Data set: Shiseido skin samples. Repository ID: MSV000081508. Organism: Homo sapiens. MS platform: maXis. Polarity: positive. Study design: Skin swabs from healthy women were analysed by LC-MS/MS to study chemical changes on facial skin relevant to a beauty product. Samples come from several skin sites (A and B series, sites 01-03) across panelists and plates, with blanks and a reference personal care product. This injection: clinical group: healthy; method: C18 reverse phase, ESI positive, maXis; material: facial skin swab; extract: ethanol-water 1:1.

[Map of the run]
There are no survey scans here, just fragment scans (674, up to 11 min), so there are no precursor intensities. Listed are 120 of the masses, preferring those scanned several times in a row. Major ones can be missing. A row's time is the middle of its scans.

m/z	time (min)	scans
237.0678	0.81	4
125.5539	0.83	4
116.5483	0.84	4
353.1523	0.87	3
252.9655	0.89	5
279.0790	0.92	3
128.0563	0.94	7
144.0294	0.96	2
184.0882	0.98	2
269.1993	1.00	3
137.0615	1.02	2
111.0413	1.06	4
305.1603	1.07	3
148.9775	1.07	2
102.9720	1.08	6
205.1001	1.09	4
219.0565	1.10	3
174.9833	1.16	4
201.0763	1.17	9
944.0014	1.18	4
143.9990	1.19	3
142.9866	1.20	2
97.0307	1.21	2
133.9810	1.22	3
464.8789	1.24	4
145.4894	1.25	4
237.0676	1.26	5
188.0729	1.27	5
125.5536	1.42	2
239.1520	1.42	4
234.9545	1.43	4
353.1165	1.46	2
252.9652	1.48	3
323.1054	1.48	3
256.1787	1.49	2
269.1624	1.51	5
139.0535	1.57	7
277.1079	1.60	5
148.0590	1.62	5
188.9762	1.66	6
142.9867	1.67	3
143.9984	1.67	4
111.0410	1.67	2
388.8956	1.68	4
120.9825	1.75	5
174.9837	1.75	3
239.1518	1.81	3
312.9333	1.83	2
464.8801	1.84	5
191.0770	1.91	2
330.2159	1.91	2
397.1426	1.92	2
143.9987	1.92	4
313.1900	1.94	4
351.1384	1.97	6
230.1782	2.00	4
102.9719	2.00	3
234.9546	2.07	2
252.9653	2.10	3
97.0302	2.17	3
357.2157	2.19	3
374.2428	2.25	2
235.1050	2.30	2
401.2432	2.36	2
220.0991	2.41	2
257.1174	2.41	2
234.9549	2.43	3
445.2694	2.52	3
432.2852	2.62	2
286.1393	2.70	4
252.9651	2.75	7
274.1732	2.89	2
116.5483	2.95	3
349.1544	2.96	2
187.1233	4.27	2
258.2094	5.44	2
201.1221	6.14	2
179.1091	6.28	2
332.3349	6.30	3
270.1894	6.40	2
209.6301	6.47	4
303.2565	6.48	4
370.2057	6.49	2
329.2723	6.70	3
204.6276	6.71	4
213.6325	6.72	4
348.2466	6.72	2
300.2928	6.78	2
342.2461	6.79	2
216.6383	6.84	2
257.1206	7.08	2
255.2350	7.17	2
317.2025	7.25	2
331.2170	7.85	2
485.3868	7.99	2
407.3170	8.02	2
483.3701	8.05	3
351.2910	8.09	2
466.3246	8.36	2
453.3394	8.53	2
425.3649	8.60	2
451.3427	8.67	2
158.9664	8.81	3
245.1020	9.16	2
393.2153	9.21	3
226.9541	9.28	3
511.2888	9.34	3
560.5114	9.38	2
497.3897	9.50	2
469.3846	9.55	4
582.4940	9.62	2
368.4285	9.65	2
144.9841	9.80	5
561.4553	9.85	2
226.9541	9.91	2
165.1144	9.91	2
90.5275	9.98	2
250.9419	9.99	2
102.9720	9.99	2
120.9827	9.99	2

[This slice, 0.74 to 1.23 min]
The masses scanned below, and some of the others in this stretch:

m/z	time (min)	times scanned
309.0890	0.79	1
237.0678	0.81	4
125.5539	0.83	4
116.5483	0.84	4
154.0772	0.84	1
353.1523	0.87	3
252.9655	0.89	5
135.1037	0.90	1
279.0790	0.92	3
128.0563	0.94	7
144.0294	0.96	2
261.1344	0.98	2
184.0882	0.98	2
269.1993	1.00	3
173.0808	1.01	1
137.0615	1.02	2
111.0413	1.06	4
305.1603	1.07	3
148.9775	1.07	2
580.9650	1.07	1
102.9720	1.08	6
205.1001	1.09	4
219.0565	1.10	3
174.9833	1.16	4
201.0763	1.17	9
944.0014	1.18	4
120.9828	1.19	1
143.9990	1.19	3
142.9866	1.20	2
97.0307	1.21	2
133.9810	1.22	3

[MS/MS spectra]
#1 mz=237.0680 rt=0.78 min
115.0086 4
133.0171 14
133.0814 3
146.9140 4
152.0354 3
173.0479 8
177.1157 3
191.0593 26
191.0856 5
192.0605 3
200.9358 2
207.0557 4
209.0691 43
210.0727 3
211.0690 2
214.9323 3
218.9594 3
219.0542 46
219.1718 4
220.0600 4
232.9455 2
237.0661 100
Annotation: Ion C14H9N2O2+, likely [M+H]+ of C14H8N2O2; structure open. A better scan would help confirm this. Estimated probability 0.74.
Structure candidates for C14H8N2O2 [M+H]+, most likely first: O=c1[nH]c2cc3c4c(cccc4c2[nH]c1=O)C=C3 0.20 | O=c1ccc2nc(O)cc3c4ccccc4n1c23 0.08 | O=c1cccc(C#CC#Cc2cccc(=O)[nH]2)[nH]1 0.06 | other 0.66
Peaks: 237.0661 C14H9N2O2+ precursor | 209.0691 C13H9N2O+ (CO lost) | 207.0557 C13H7N2O+ (CH2O lost) | 191.0593 C13H7N2+ (CH2O2 lost)

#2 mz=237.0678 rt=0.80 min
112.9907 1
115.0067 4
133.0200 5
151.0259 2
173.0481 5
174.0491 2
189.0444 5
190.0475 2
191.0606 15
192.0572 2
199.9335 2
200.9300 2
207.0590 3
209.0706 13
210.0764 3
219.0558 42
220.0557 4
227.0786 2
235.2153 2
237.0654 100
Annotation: Ion C14H9N2O2+, likely [M+H]+ of C14H8N2O2; structure open. A better scan would help confirm this. Estimated probability 0.81.
Structure candidates for C14H8N2O2 [M+H]+, most likely first: O=c1[nH]c2cc3c4c(cccc4c2[nH]c1=O)C=C3 0.22 | O=c1ccc2nc(O)cc3c4ccccc4n1c23 0.09 | O=c1cccc(C#CC#Cc2cccc(=O)[nH]2)[nH]1 0.07 | other 0.62
Peaks: 237.0654 C14H9N2O2+ precursor | 209.0706 C13H9N2O+ (CO lost) | 191.0606 C13H7N2+ (CH2O2 lost)

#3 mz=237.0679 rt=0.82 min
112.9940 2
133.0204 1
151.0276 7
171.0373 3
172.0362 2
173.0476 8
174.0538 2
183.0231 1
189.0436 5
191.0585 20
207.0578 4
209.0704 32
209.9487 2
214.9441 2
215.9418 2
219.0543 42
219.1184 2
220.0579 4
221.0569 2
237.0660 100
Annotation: Ion C14H9N2O2+, likely [M+H]+ of C14H8N2O2; structure open. A better scan would help confirm this. Estimated probability 0.77.
Structure candidates for C14H8N2O2 [M+H]+, most likely first: O=c1[nH]c2cc3c4c(cccc4c2[nH]c1=O)C=C3 0.20 | O=c1ccc2nc(O)cc3c4ccccc4n1c23 0.08 | O=c1cccc(C#CC#Cc2cccc(=O)[nH]2)[nH]1 0.06 | other 0.66
Peaks: 237.0660 C14H9N2O2+ precursor | 209.0704 C13H9N2O+ (CO lost) | 207.0578 C13H7N2O+ (CH2O lost) | 191.0585 C13H7N2+ (CH2O2 lost)

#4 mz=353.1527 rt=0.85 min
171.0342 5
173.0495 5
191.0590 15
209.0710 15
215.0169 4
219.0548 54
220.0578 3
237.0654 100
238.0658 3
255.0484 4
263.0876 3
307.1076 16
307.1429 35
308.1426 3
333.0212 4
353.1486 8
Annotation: Tentative composition C20H21N2O4+. Estimated probability 0.71.
Peaks: 353.1486 C20H21N2O4+ precursor | 307.1429 C19H19N2O2+ (CH2O2 lost) | 307.1076 C18H15N2O3+ (C2H6O lost) | 237.0654 C14H9N2O2+ | 209.0710 C13H9N2O+ | 191.0590 C13H7N2+

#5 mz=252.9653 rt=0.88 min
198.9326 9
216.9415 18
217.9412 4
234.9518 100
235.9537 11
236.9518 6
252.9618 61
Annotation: Reads as inorganic or metal-containing ion. Estimated probability 0.80.

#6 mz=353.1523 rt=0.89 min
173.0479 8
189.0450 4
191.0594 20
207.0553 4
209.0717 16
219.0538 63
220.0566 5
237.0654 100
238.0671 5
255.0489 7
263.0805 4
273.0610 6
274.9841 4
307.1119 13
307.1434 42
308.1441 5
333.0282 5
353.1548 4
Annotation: Tentative composition C20H21N2O4+. Estimated probability 0.71.
Peaks: 307.1434 C19H19N2O2+ (CH2O2 lost) | 237.0654 C14H9N2O2+ | 209.0717 C13H9N2O+ | 191.0594 C13H7N2+

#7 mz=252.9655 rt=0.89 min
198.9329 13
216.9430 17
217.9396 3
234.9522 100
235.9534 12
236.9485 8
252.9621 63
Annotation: Reads as inorganic or metal-containing ion. Estimated probability 0.80.

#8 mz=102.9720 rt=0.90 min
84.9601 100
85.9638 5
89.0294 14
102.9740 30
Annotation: Reads as inorganic or metal-containing ion. A better scan would help confirm this. Estimated probability 0.74.

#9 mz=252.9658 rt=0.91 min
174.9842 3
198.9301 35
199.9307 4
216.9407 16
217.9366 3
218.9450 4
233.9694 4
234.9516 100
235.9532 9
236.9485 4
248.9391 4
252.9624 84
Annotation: Reads as inorganic or metal-containing ion. Estimated probability 0.80.

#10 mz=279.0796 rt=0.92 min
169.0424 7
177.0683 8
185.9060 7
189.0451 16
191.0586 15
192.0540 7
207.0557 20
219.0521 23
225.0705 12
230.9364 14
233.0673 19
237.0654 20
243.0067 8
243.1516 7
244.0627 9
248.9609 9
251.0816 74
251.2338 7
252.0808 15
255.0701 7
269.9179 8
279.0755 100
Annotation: Tentative composition C16H11N2O3+. A better scan would help confirm this. Estimated probability 0.74.
Peaks: 279.0755 C16H11N2O3+ precursor | 251.0816 C15H11N2O2+ (CO lost) | 237.0654 C14H9N2O2+ (C2H2O lost) | 207.0557 C13H7N2O+ (C3H4O2 lost) | 177.0683 C14H9+

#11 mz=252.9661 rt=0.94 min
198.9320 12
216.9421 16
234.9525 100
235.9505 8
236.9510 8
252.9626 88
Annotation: Reads as inorganic or metal-containing ion. Estimated probability 0.80.

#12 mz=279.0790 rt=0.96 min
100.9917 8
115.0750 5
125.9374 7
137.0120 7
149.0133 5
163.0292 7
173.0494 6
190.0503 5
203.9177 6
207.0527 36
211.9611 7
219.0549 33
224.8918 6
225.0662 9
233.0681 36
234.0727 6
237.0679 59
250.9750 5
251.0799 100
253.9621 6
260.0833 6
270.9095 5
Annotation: Tentative composition C16H11N2O3+. A better scan would help confirm this. Estimated probability 0.73.
Peaks: 251.0799 C15H11N2O2+ (CO lost) | 237.0679 C14H9N2O2+ (C2H2O lost) | 225.0662 C13H9N2O2+ (C3H2O lost) | 190.0503 C10H8NO3+ (C6H3N lost)

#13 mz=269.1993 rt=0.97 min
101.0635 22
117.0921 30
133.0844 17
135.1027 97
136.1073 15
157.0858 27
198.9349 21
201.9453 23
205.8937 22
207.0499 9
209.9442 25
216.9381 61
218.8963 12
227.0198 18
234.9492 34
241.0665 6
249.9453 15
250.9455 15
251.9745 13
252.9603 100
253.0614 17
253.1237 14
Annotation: Tentative composition C12H29O6+. A better scan would help confirm this. Some main peaks are unassigned, so the spectrum may be mixed.

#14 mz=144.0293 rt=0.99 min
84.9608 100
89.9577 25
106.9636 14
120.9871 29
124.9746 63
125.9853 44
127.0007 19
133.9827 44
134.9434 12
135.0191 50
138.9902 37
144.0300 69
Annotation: Reads as inorganic or metal-containing ion. Estimated probability 0.80.

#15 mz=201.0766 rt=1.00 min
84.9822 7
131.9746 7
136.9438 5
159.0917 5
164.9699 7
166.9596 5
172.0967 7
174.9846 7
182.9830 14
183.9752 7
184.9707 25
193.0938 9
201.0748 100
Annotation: Reads as inorganic or metal-containing ion. A better scan would help confirm this. Estimated probability 0.73.

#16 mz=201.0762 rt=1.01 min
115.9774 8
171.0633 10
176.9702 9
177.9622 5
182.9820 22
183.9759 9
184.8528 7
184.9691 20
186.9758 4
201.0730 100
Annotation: Reads as inorganic or metal-containing ion. A better scan would help confirm this. Estimated probability 0.78.

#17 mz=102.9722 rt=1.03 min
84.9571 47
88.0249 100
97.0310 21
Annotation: Reads as inorganic or metal-containing ion. A better scan would help confirm this. Estimated probability 0.78.

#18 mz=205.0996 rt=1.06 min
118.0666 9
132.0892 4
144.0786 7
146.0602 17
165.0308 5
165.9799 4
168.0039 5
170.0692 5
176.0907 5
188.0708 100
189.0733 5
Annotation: [M+H]+ of C11H12N2O2, probably Tryptophan, NC(Cc1c[nH]c2ccccc12)C(=O)O. Estimated probability 0.81. Class: Indoles and derivatives.
Structure candidates for C11H12N2O2 [M+H]+, most likely first: Tryptophan, NC(Cc1c[nH]c2ccccc12)C(=O)O 0.81 | other 0.19
Peaks: 188.0708 C11H10NO2+ (NH3 lost) | 146.0602 C9H8NO+ (C2H5NO lost) | 118.0666 C8H8N+ (*c1c[nH]c2ccccc12)

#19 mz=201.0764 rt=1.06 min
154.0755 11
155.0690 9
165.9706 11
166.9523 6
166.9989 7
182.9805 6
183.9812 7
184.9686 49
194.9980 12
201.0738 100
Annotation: Reads as inorganic or metal-containing ion. A better scan would help confirm this. Estimated probability 0.78.

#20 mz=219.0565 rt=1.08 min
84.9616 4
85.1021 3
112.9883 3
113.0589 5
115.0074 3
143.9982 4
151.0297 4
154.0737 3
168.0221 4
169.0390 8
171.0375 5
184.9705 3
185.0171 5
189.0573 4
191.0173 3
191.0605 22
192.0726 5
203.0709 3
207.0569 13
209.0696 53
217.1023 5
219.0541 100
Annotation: Reads as metal adduct ion. Estimated probability 0.59.

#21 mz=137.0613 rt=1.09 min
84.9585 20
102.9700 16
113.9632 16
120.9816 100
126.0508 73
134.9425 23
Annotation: Tentative composition C8H9O2+. A better scan would help confirm this. Some main peaks are unassigned, so the spectrum may be mixed.

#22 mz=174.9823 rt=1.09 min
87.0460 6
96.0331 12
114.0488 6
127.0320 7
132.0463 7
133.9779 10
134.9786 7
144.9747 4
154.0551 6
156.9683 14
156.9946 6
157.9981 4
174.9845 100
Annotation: Reads as inorganic or metal-containing ion. A better scan would help confirm this. Estimated probability 0.78.

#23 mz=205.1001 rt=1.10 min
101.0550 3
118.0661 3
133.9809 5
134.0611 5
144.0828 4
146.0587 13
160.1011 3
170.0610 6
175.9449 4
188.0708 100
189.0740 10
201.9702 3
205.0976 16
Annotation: [M+H]+ of C11H12N2O2, probably Tryptophan, NC(Cc1c[nH]c2ccccc12)C(=O)O. Estimated probability 0.81.
Structure candidates for C11H12N2O2 [M+H]+, most likely first: Tryptophan, NC(Cc1c[nH]c2ccccc12)C(=O)O 0.81 | other 0.19
Peaks: 205.0976 C11H13N2O2+ precursor | 188.0708 C11H10NO2+ (NH3 lost) | 170.0610 C11H8NO+ (H2O + NH3 lost) | 146.0587 C9H8NO+ (C2H5NO lost) | 144.0828 C10H10N+ (CH3NO2 lost) | 134.0611 C8H8NO+ (C3H5NO lost)

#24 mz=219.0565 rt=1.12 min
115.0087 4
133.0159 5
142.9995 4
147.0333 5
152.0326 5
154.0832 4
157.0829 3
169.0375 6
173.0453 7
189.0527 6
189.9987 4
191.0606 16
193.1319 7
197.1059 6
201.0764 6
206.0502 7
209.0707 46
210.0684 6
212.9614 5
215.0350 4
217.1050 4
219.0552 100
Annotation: Likely calcium adduct ion: CaC7H15O5+. A better scan would help confirm this. Estimated probability 0.86.

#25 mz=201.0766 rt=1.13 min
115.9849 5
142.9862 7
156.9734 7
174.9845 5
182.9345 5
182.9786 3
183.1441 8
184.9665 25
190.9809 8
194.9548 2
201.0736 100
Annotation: Reads as inorganic or metal-containing ion. A better scan would help confirm this. Estimated probability 0.78.

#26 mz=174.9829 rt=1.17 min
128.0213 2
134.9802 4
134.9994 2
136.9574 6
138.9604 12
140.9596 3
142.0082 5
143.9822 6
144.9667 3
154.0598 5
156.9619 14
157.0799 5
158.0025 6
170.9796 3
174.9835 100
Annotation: Reads as inorganic or metal-containing ion. A better scan would help confirm this. Estimated probability 0.73.

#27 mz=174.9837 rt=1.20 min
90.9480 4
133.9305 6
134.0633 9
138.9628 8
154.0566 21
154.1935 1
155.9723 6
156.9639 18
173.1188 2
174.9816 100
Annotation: Reads as inorganic or metal-containing ion. A better scan would help confirm this. Estimated probability 0.69.

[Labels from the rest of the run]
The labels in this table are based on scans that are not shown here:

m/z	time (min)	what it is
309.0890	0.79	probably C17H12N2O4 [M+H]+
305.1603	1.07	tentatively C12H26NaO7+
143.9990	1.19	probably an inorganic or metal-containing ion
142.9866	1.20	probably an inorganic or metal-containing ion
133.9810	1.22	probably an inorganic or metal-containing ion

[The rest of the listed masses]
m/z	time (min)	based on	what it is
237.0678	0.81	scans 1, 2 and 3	probably C14H8N2O2 [M+H]+
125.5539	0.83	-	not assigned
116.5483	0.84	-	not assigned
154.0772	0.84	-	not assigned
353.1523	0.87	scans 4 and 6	tentatively C20H21N2O4+
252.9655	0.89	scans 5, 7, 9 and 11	probably an inorganic or metal-containing ion
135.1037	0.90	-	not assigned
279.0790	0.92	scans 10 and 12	tentatively C16H11N2O3+
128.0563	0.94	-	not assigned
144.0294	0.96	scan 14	probably an inorganic or metal-containing ion
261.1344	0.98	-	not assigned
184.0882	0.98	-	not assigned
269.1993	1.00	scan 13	tentatively C12H29O6+ (the spectrum may be mixed)
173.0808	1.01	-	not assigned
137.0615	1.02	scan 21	tentatively C8H9O2+ (the spectrum may be mixed)
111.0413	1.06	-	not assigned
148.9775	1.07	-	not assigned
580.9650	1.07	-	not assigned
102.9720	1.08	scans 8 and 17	probably an inorganic or metal-containing ion
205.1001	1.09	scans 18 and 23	likely Tryptophan, C11H12N2O2 [M+H]+
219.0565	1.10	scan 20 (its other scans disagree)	probably a metal adduct ion
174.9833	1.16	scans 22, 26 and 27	probably an inorganic or metal-containing ion
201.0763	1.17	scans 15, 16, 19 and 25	probably an inorganic or metal-containing ion
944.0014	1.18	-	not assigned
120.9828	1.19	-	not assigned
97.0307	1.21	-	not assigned